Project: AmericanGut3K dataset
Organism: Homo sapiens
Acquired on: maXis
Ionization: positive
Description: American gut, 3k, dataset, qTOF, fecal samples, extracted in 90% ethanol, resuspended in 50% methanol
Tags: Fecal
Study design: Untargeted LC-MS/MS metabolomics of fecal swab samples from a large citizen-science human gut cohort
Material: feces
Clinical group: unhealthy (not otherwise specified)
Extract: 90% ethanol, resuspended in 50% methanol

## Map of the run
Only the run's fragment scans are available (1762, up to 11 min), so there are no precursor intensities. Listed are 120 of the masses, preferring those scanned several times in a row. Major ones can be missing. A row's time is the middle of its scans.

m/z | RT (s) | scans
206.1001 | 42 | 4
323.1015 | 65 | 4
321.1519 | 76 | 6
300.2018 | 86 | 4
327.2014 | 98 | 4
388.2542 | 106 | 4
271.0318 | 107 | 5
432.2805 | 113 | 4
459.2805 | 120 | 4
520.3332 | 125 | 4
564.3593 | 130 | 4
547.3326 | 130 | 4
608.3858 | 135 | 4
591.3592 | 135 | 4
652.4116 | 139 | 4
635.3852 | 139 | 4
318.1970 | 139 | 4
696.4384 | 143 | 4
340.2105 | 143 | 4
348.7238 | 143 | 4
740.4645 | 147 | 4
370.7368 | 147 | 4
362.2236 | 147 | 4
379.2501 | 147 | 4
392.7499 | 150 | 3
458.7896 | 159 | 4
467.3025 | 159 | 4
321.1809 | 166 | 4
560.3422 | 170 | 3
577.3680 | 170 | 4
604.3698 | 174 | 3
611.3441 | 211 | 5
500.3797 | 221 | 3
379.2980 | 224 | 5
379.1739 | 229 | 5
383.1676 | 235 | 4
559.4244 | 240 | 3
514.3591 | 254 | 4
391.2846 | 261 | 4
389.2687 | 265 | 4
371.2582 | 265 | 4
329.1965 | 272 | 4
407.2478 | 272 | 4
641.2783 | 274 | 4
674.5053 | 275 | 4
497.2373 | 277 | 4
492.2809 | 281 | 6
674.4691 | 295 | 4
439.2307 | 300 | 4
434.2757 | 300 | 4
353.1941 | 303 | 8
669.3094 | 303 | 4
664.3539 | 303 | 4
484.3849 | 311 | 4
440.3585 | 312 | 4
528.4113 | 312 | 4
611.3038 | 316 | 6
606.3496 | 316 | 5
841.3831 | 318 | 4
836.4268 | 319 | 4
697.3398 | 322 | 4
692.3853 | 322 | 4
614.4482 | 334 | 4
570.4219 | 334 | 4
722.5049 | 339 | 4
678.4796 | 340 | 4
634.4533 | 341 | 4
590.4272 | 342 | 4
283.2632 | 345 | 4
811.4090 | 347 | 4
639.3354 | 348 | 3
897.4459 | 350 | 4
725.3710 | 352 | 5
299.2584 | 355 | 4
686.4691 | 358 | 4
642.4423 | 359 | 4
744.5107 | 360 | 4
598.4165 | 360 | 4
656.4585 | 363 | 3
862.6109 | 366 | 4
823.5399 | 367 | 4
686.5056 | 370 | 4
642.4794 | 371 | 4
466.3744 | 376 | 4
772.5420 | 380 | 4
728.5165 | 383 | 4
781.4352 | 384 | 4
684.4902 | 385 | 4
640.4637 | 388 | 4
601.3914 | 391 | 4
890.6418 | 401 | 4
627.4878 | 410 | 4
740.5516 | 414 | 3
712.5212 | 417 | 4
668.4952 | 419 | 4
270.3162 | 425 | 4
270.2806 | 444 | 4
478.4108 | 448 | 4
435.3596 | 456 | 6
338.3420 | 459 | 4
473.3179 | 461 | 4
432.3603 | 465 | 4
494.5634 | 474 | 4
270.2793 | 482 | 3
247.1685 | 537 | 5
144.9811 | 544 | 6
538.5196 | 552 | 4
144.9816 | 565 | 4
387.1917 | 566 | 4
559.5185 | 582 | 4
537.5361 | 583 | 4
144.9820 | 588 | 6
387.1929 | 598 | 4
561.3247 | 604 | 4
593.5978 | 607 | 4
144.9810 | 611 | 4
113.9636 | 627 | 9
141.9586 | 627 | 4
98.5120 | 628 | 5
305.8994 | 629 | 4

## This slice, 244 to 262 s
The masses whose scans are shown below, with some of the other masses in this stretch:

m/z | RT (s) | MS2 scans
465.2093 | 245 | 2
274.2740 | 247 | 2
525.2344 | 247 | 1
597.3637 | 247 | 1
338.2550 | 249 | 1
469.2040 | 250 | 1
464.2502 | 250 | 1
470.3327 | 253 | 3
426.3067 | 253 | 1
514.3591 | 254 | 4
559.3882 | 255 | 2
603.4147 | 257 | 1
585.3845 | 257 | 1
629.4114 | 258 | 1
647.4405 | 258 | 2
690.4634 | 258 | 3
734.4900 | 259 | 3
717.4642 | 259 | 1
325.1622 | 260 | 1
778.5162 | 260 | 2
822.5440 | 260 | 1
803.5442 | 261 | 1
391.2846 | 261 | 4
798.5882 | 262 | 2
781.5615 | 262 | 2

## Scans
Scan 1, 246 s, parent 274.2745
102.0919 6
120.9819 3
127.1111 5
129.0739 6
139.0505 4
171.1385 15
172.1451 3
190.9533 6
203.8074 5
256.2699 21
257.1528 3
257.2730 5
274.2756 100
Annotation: Low-mass fragments fit 102.0919 C5H12NO+. No formula scored well. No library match.

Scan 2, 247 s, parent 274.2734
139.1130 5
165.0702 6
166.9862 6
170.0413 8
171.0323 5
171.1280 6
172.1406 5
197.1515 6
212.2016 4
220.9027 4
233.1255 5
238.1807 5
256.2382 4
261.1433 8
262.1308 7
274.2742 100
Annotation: Best ion formula, uncertain: C16H36NO2+.

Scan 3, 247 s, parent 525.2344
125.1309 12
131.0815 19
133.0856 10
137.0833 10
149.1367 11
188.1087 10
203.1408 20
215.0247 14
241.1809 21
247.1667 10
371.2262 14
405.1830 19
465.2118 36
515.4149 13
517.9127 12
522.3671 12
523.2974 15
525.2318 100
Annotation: Losses from the precursor: C2H4O2 to 465.2118. No formula scored well. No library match.

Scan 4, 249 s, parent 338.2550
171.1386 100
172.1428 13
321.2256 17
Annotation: Tentative formulas, best first: C16H36NO6+, score 0.71. Top candidate: [M+NH4]+ of C16H32O6. Under C16H36NO6+: assigned ions: 321.2256 C16H33O6+, 171.1386 C10H19O2+. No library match.

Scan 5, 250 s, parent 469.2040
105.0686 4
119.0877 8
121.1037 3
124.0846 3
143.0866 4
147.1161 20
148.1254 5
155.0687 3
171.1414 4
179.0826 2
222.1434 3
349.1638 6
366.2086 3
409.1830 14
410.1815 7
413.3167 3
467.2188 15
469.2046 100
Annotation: Best ion formula, uncertain: C21H34NaO10+.

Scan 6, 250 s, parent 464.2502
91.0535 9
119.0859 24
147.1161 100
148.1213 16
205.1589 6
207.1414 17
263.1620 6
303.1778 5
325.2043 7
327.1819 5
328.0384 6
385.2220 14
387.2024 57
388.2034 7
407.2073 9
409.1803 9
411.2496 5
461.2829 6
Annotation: Best ion formula, uncertain: C21H38NO10+.
Fragment ions: 91.0535: C7H7+; 119.0859: C9H11+; 147.1161: C11H15+; 205.1589: C14H21O+; 303.1778: C15H27O6+ loss of C6H11NO4; 385.2220: C20H33O7+ loss of CH5NO3; 387.2024: C19H31O8+ loss of C2H7NO2

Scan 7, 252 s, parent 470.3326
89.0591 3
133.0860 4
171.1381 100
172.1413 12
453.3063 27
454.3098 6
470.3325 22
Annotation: Ion C22H48NO9+, likely [M+NH4]+ of C22H44O9; structure open.
Chance of each structure for C22H44O9 [M+NH4]+: 49% CCCCCCCC(=O)OCCOCCOCCOCCOCCOCCOCCO; 25% CCCCC(CC)C(=O)OCCOCCOCCOCCOCCOCCOCCO; 26% none of these
Fragment ions: 171.1381: C10H19O2+; 453.3063: C22H45O9+ loss of NH3; 470.3325: precursor

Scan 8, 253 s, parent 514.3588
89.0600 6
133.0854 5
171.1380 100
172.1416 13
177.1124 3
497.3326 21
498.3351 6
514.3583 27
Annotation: Tentatively CCCCCCCC(=O)OCCOCCOCCOCCOCCOCCOCCOCCO or a related isomer (C24H48O10, [M+NH4]+). Class: Fatty Acyls.
Chance of each structure for C24H48O10 [M+NH4]+: 42% CCCCCCCC(=O)OCCOCCOCCOCCOCCOCCOCCOCCO; 23% CCCCC(CC)C(=O)OCCOCCOCCOCCOCCOCCOCCOCCO; 35% none of these
Fragment ions: 89.0600: C4H9O2+; 171.1380: C10H19O2+; 497.3326: C24H49O10+ loss of NH3; 514.3583: precursor

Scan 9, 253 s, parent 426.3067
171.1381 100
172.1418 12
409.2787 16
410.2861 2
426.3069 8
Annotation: Ion C20H44NO8+, likely [M+NH4]+ of C20H40O8; structure open.
Chance of each structure for C20H40O8 [M+NH4]+: 32% CCCCCCCC(=O)OCCOCCOCCOCCOCCOCCO; 26% CCCCC(CC)C(=O)OCCOCCOCCOCCOCCOCCO; 42% none of these
Fragment ions: 171.1381: C10H19O2+; 409.2787: C20H41O8+ loss of NH3; 426.3069: precursor

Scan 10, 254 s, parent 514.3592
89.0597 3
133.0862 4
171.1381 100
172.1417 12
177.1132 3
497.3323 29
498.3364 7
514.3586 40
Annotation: Tentatively CCCCCCCC(=O)OCCOCCOCCOCCOCCOCCOCCOCCO or a related isomer (C24H48O10, [M+NH4]+).
Chance of each structure for C24H48O10 [M+NH4]+: 42% CCCCCCCC(=O)OCCOCCOCCOCCOCCOCCOCCOCCO; 23% CCCCC(CC)C(=O)OCCOCCOCCOCCOCCOCCOCCOCCO; 35% none of these
Fragment ions: 171.1381: C10H19O2+; 497.3323: C24H49O10+ loss of NH3; 514.3586: precursor

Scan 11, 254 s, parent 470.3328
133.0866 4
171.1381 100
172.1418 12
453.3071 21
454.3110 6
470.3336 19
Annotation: Ion C22H48NO9+, likely [M+NH4]+ of C22H44O9; structure open. Class: Fatty Acyls.
Chance of each structure for C22H44O9 [M+NH4]+: 49% CCCCCCCC(=O)OCCOCCOCCOCCOCCOCCOCCO; 25% CCCCC(CC)C(=O)OCCOCCOCCOCCOCCOCCOCCO; 26% none of these
Fragment ions: 171.1381: C10H19O2+; 453.3071: C22H45O9+ loss of NH3; 470.3336: precursor

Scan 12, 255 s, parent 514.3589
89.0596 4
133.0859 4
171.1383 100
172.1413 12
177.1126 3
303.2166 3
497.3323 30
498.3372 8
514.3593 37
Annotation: Tentatively CCCCCCCC(=O)OCCOCCOCCOCCOCCOCCOCCOCCO or a related isomer (C24H48O10, [M+NH4]+). Class: Fatty Acyls.
Chance of each structure for C24H48O10 [M+NH4]+: 42% CCCCCCCC(=O)OCCOCCOCCOCCOCCOCCOCCOCCO; 23% CCCCC(CC)C(=O)OCCOCCOCCOCCOCCOCCOCCOCCO; 35% none of these
Fragment ions: 89.0596: C4H9O2+; 171.1383: C10H19O2+; 497.3323: C24H49O10+ loss of NH3; 514.3593: precursor

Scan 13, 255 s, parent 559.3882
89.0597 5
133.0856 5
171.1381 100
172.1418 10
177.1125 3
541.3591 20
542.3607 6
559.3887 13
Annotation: Low-mass fragments fit 171.1381 C10H19O2+, 89.0597 C4H9O2+. No formula scored well. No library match.

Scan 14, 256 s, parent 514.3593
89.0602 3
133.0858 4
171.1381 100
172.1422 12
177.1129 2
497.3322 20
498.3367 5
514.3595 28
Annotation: Tentatively CCCCCCCC(=O)OCCOCCOCCOCCOCCOCCOCCOCCO or a related isomer (C24H48O10, [M+NH4]+).
Chance of each structure for C24H48O10 [M+NH4]+: 42% CCCCCCCC(=O)OCCOCCOCCOCCOCCOCCOCCOCCO; 23% CCCCC(CC)C(=O)OCCOCCOCCOCCOCCOCCOCCOCCO; 35% none of these
Fragment ions: 171.1381: C10H19O2+; 497.3322: C24H49O10+ loss of NH3; 514.3595: precursor

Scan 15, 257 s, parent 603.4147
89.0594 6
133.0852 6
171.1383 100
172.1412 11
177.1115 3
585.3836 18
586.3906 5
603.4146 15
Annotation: Low-mass fragments fit 171.1383 C10H19O2+, 89.0594 C4H9O2+. Tentative formulas, best first: C38H55N2O4+, score 0.28. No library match.

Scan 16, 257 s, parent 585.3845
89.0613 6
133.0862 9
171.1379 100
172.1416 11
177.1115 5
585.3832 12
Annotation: [M+H]+ of C28H56O12; best candidate, uncertain: CCCCCCCC(=O)OCCOCCOCCOCCOCCOCCOCCOCCOCCOCCO.
Chance of each structure for C28H56O12 [M+H]+: 55% CCCCCCCC(=O)OCCOCCOCCOCCOCCOCCOCCOCCOCCOCCO; 11% CCCCC(CC)C(=O)OCCOCCOCCOCCOCCOCCOCCOCCOCCOCCO; 34% none of these
Fragment ions: 171.1379: C10H19O2+; 585.3832: precursor

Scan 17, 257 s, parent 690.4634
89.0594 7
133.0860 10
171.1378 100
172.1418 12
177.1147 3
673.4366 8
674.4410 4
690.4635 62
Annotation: [M+NH4]+ of C32H64O14, probably CCCCCCCC(=O)OCCOCCOCCOCCOCCOCCOCCOCCOCCOCCOCCOCCO.
Chance of each structure for C32H64O14 [M+NH4]+: 78% CCCCCCCC(=O)OCCOCCOCCOCCOCCOCCOCCOCCOCCOCCOCCOCCO; 22% none of these
Fragment ions: 89.0594: C4H9O2+; 171.1378: C10H19O2+; 673.4366: C32H65O14+ loss of NH3; 690.4635: precursor

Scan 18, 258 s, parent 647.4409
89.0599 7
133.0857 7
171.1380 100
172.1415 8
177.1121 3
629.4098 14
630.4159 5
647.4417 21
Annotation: Low-mass fragments fit 171.1380 C10H19O2+, 89.0599 C4H9O2+. Tentative formulas, best first: C40H59N2O5+, score 0.33. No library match.

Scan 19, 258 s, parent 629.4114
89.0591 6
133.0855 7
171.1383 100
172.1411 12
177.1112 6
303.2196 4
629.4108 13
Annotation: [M+H]+ of C30H60O13; best candidate, uncertain: CCCCCCCC(=O)OCCOCCOCCOCCOCCOCCOCCOCCOCCOCCOCCO. Class: Fatty Acyls.
Chance of each structure for C30H60O13 [M+H]+: 68% CCCCCCCC(=O)OCCOCCOCCOCCOCCOCCOCCOCCOCCOCCOCCO; 7% CCCCC(CC)C(=O)OCCOCCOCCOCCOCCOCCOCCOCCOCCOCCOCCO; 25% none of these
Fragment ions: 89.0591: C4H9O2+; 171.1383: C10H19O2+; 629.4108: precursor

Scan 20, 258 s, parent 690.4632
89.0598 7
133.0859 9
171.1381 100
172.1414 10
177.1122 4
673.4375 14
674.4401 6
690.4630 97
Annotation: [M+NH4]+ of C32H64O14, probably CCCCCCCC(=O)OCCOCCOCCOCCOCCOCCOCCOCCOCCOCCOCCOCCO. Class: Fatty Acyls.
Chance of each structure for C32H64O14 [M+NH4]+: 78% CCCCCCCC(=O)OCCOCCOCCOCCOCCOCCOCCOCCOCCOCCOCCOCCO; 22% none of these
Fragment ions: 89.0598: C4H9O2+; 171.1381: C10H19O2+; 673.4375: C32H65O14+ loss of NH3; 690.4630: precursor

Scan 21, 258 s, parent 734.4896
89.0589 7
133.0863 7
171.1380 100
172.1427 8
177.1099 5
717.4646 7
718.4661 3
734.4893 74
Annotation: [M+NH4]+ of C34H68O15, probably CCCCCCCC(=O)OCCOCCOCCOCCOCCOCCOCCOCCOCCOCCOCCOCCOCCO.
Chance of each structure for C34H68O15 [M+NH4]+: 74% CCCCCCCC(=O)OCCOCCOCCOCCOCCOCCOCCOCCOCCOCCOCCOCCOCCO; 4% CCCCC(CC)C(=O)OCCOCCOCCOCCOCCOCCOCCOCCOCCOCCOCCOCCOCCO; 22% none of these
Fragment ions: 89.0589: C4H9O2+; 171.1380: C10H19O2+; 717.4646: C34H69O15+ loss of NH3; 734.4893: precursor

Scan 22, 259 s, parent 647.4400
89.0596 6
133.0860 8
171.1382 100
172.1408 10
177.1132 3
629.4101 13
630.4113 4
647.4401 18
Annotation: Low-mass fragments fit 171.1382 C10H19O2+, 89.0596 C4H9O2+. Tentative formulas, best first: C40H59N2O5+, score 0.16. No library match.

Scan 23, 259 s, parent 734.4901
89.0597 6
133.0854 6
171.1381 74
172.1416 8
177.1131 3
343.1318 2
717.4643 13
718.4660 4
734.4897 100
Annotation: [M+NH4]+ of C34H68O15, probably CCCCCCCC(=O)OCCOCCOCCOCCOCCOCCOCCOCCOCCOCCOCCOCCOCCO.
Chance of each structure for C34H68O15 [M+NH4]+: 74% CCCCCCCC(=O)OCCOCCOCCOCCOCCOCCOCCOCCOCCOCCOCCOCCOCCO; 4% CCCCC(CC)C(=O)OCCOCCOCCOCCOCCOCCOCCOCCOCCOCCOCCOCCOCCO; 22% none of these
Fragment ions: 89.0597: C4H9O2+; 171.1381: C10H19O2+; 717.4643: C34H69O15+ loss of NH3; 734.4897: precursor

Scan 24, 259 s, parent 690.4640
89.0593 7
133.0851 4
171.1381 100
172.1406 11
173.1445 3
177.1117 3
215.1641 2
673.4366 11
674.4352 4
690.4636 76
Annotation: [M+NH4]+ of C32H64O14, probably CCCCCCCC(=O)OCCOCCOCCOCCOCCOCCOCCOCCOCCOCCOCCOCCO. Class: Fatty Acyls.
Chance of each structure for C32H64O14 [M+NH4]+: 78% CCCCCCCC(=O)OCCOCCOCCOCCOCCOCCOCCOCCOCCOCCOCCOCCO; 22% none of these
Fragment ions: 89.0593: C4H9O2+; 171.1381: C10H19O2+; 673.4366: C32H65O14+ loss of NH3; 690.4636: precursor

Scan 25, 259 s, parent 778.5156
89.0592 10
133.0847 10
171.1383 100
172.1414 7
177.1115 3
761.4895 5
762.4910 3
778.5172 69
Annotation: [M+NH4]+ of C36H72O16, probably CCCCCCCC(=O)OCCOCCOCCOCCOCCOCCOCCOCCOCCOCCOCCOCCOCCOCCO.
Chance of each structure for C36H72O16 [M+NH4]+: 72% CCCCCCCC(=O)OCCOCCOCCOCCOCCOCCOCCOCCOCCOCCOCCOCCOCCOCCO; 4% CCCCC(CC)C(=O)OCCOCCOCCOCCOCCOCCOCCOCCOCCOCCOCCOCCOCCOCCO; 24% none of these
Fragment ions: 89.0592: C4H9O2+; 171.1383: C10H19O2+; 761.4895: C36H73O16+ loss of NH3; 778.5172: precursor

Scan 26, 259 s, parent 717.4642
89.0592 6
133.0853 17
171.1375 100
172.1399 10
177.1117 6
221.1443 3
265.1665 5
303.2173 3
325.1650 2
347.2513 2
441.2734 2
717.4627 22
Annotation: Comes out with scan 21, and together they fit one molecule, C34H68O15, as [M+NH4]+ there and [M+H]+ here. [M+H]+ of C34H68O15, probably CCCCCCCC(=O)OCCOCCOCCOCCOCCOCCOCCOCCOCCOCCOCCOCCOCCO.
Chance of each structure for C34H68O15 [M+H]+: 72% CCCCCCCC(=O)OCCOCCOCCOCCOCCOCCOCCOCCOCCOCCOCCOCCOCCO; 28% none of these
Fragment ions: 89.0592: C4H9O2+; 171.1375: C10H19O2+; 717.4627: precursor

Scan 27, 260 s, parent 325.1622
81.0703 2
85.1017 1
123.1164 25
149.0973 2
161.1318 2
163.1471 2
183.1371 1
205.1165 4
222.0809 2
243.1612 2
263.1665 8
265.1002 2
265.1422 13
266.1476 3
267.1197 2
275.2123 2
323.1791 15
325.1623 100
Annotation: Ion C15H26NaO6+, likely [M+Na]+ of C15H26O6; structure open.
Chance of each structure for C15H26O6 [M+Na]+: 8% 2,2-bis(acetyloxymethyl)heptyl acetate, CCCCCC(COC(C)=O)(COC(C)=O)COC(C)=O; 8% (3,6-diacetyloxy-2,4-dimethylheptyl) acetate, CC(=O)OCC(C)C(OC(C)=O)C(C)CC(C)OC(C)=O; 84% none of these
Fragment ions: 81.0703: C6H9+; 85.1017: C6H13+; 123.1164: C9H15+; 161.1318: C12H17+; 163.1471: C12H19+ loss of C3H7NaO6; 183.1371: C11H19O2+ loss of C4H7NaO4; 267.1197: C12H20NaO5+ loss of C3H6O; 325.1623: precursor

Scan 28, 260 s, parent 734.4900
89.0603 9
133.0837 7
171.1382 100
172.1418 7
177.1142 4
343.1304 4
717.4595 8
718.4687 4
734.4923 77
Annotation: [M+NH4]+ of C34H68O15, probably CCCCCCCC(=O)OCCOCCOCCOCCOCCOCCOCCOCCOCCOCCOCCOCCOCCO.
Chance of each structure for C34H68O15 [M+NH4]+: 74% CCCCCCCC(=O)OCCOCCOCCOCCOCCOCCOCCOCCOCCOCCOCCOCCOCCO; 4% CCCCC(CC)C(=O)OCCOCCOCCOCCOCCOCCOCCOCCOCCOCCOCCOCCOCCO; 22% none of these
Fragment ions: 89.0603: C4H9O2+; 171.1382: C10H19O2+; 717.4595: C34H69O15+ loss of NH3; 734.4923: precursor

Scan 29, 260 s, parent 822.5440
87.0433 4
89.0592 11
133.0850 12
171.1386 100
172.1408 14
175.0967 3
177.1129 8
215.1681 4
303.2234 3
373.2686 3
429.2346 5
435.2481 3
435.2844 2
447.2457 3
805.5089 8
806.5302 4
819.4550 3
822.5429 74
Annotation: [M+NH4]+ of C38H76O17, probably CCCCCCCC(=O)OCCOCCOCCOCCOCCOCCOCCOCCOCCOCCOCCOCCOCCOCCOCCO.
Chance of each structure for C38H76O17 [M+NH4]+: 71% CCCCCCCC(=O)OCCOCCOCCOCCOCCOCCOCCOCCOCCOCCOCCOCCOCCOCCOCCO; 4% CCCCC(CC)C(=O)OCCOCCOCCOCCOCCOCCOCCOCCOCCOCCOCCOCCOCCOCCOCCO; 25% none of these
Fragment ions: 89.0592: C4H9O2+; 171.1386: C10H19O2+; 805.5089: C38H77O17+ loss of NH3; 822.5429: precursor

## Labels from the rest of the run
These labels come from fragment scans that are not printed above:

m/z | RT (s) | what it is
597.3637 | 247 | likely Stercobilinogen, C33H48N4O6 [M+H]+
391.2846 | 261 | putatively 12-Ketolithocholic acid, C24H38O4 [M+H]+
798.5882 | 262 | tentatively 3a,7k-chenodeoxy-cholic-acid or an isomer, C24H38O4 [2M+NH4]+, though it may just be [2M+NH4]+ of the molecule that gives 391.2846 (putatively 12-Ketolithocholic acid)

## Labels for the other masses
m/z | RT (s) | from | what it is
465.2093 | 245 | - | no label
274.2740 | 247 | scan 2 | tentatively C16H36NO2+
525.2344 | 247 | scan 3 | no label
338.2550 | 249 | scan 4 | no label
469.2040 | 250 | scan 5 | tentatively C21H34NaO10+
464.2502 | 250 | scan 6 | tentatively C21H38NO10+
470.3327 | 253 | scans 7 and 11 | probably C22H44O9 [M+NH4]+
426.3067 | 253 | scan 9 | probably C20H40O8 [M+NH4]+
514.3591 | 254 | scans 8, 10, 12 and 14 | tentatively CCCCCCCC(=O)OCCOCCOCCOCCOCCOCCOCCOCCO or an isomer, C24H48O10 [M+NH4]+, usually a lab contaminant
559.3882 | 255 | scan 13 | no label
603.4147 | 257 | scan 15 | no label
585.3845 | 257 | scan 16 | tentatively CCCCCCCC(=O)OCCOCCOCCOCCOCCOCCOCCOCCOCCOCCO, C28H56O12 [M+H]+, usually a lab contaminant
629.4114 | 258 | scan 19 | tentatively CCCCCCCC(=O)OCCOCCOCCOCCOCCOCCOCCOCCOCCOCCOCCO, C30H60O13 [M+H]+, usually a lab contaminant
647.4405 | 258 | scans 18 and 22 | no label
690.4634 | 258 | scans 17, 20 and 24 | likely CCCCCCCC(=O)OCCOCCOCCOCCOCCOCCOCCOCCOCCOCCOCCOCCO, C32H64O14 [M+NH4]+, usually a lab contaminant
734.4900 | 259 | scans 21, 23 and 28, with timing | probably [M+NH4]+ of the molecule that gives 717.4642 (C34H68O15), usually a lab contaminant
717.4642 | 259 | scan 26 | likely CCCCCCCC(=O)OCCOCCOCCOCCOCCOCCOCCOCCOCCOCCOCCOCCOCCO, C34H68O15 [M+H]+, usually a lab contaminant
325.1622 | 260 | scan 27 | probably C15H26O6 [M+Na]+
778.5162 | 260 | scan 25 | likely CCCCCCCC(=O)OCCOCCOCCOCCOCCOCCOCCOCCOCCOCCOCCOCCOCCOCCO, C36H72O16 [M+NH4]+, usually a lab contaminant
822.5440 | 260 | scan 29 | likely CCCCCCCC(=O)OCCOCCOCCOCCOCCOCCOCCOCCOCCOCCOCCOCCOCCOCCOCCO, C38H76O17 [M+NH4]+, usually a lab contaminant
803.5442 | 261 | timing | probably [2M+Na]+ of the molecule that gives 391.2846 (putatively 12-Ketolithocholic acid)
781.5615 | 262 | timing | probably [2M+H]+ of the molecule that gives 391.2846 (putatively 12-Ketolithocholic acid)

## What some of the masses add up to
- At 259 s, 2 masses probably come from one molecule, likely CCCCCCCC(=O)OCCOCCOCCOCCOCCOCCOCCOCCOCCOCCOCCOCCOCCO (C34H68O15), usually a lab contaminant: 717.4642 [M+H]+ and 734.4900 [M+NH4]+.
- At 261 s, 3 masses probably come from one molecule, putatively 12-Ketolithocholic acid (C24H38O4): 391.2846 [M+H]+, 781.5615 [2M+H]+ and 803.5442 [2M+Na]+.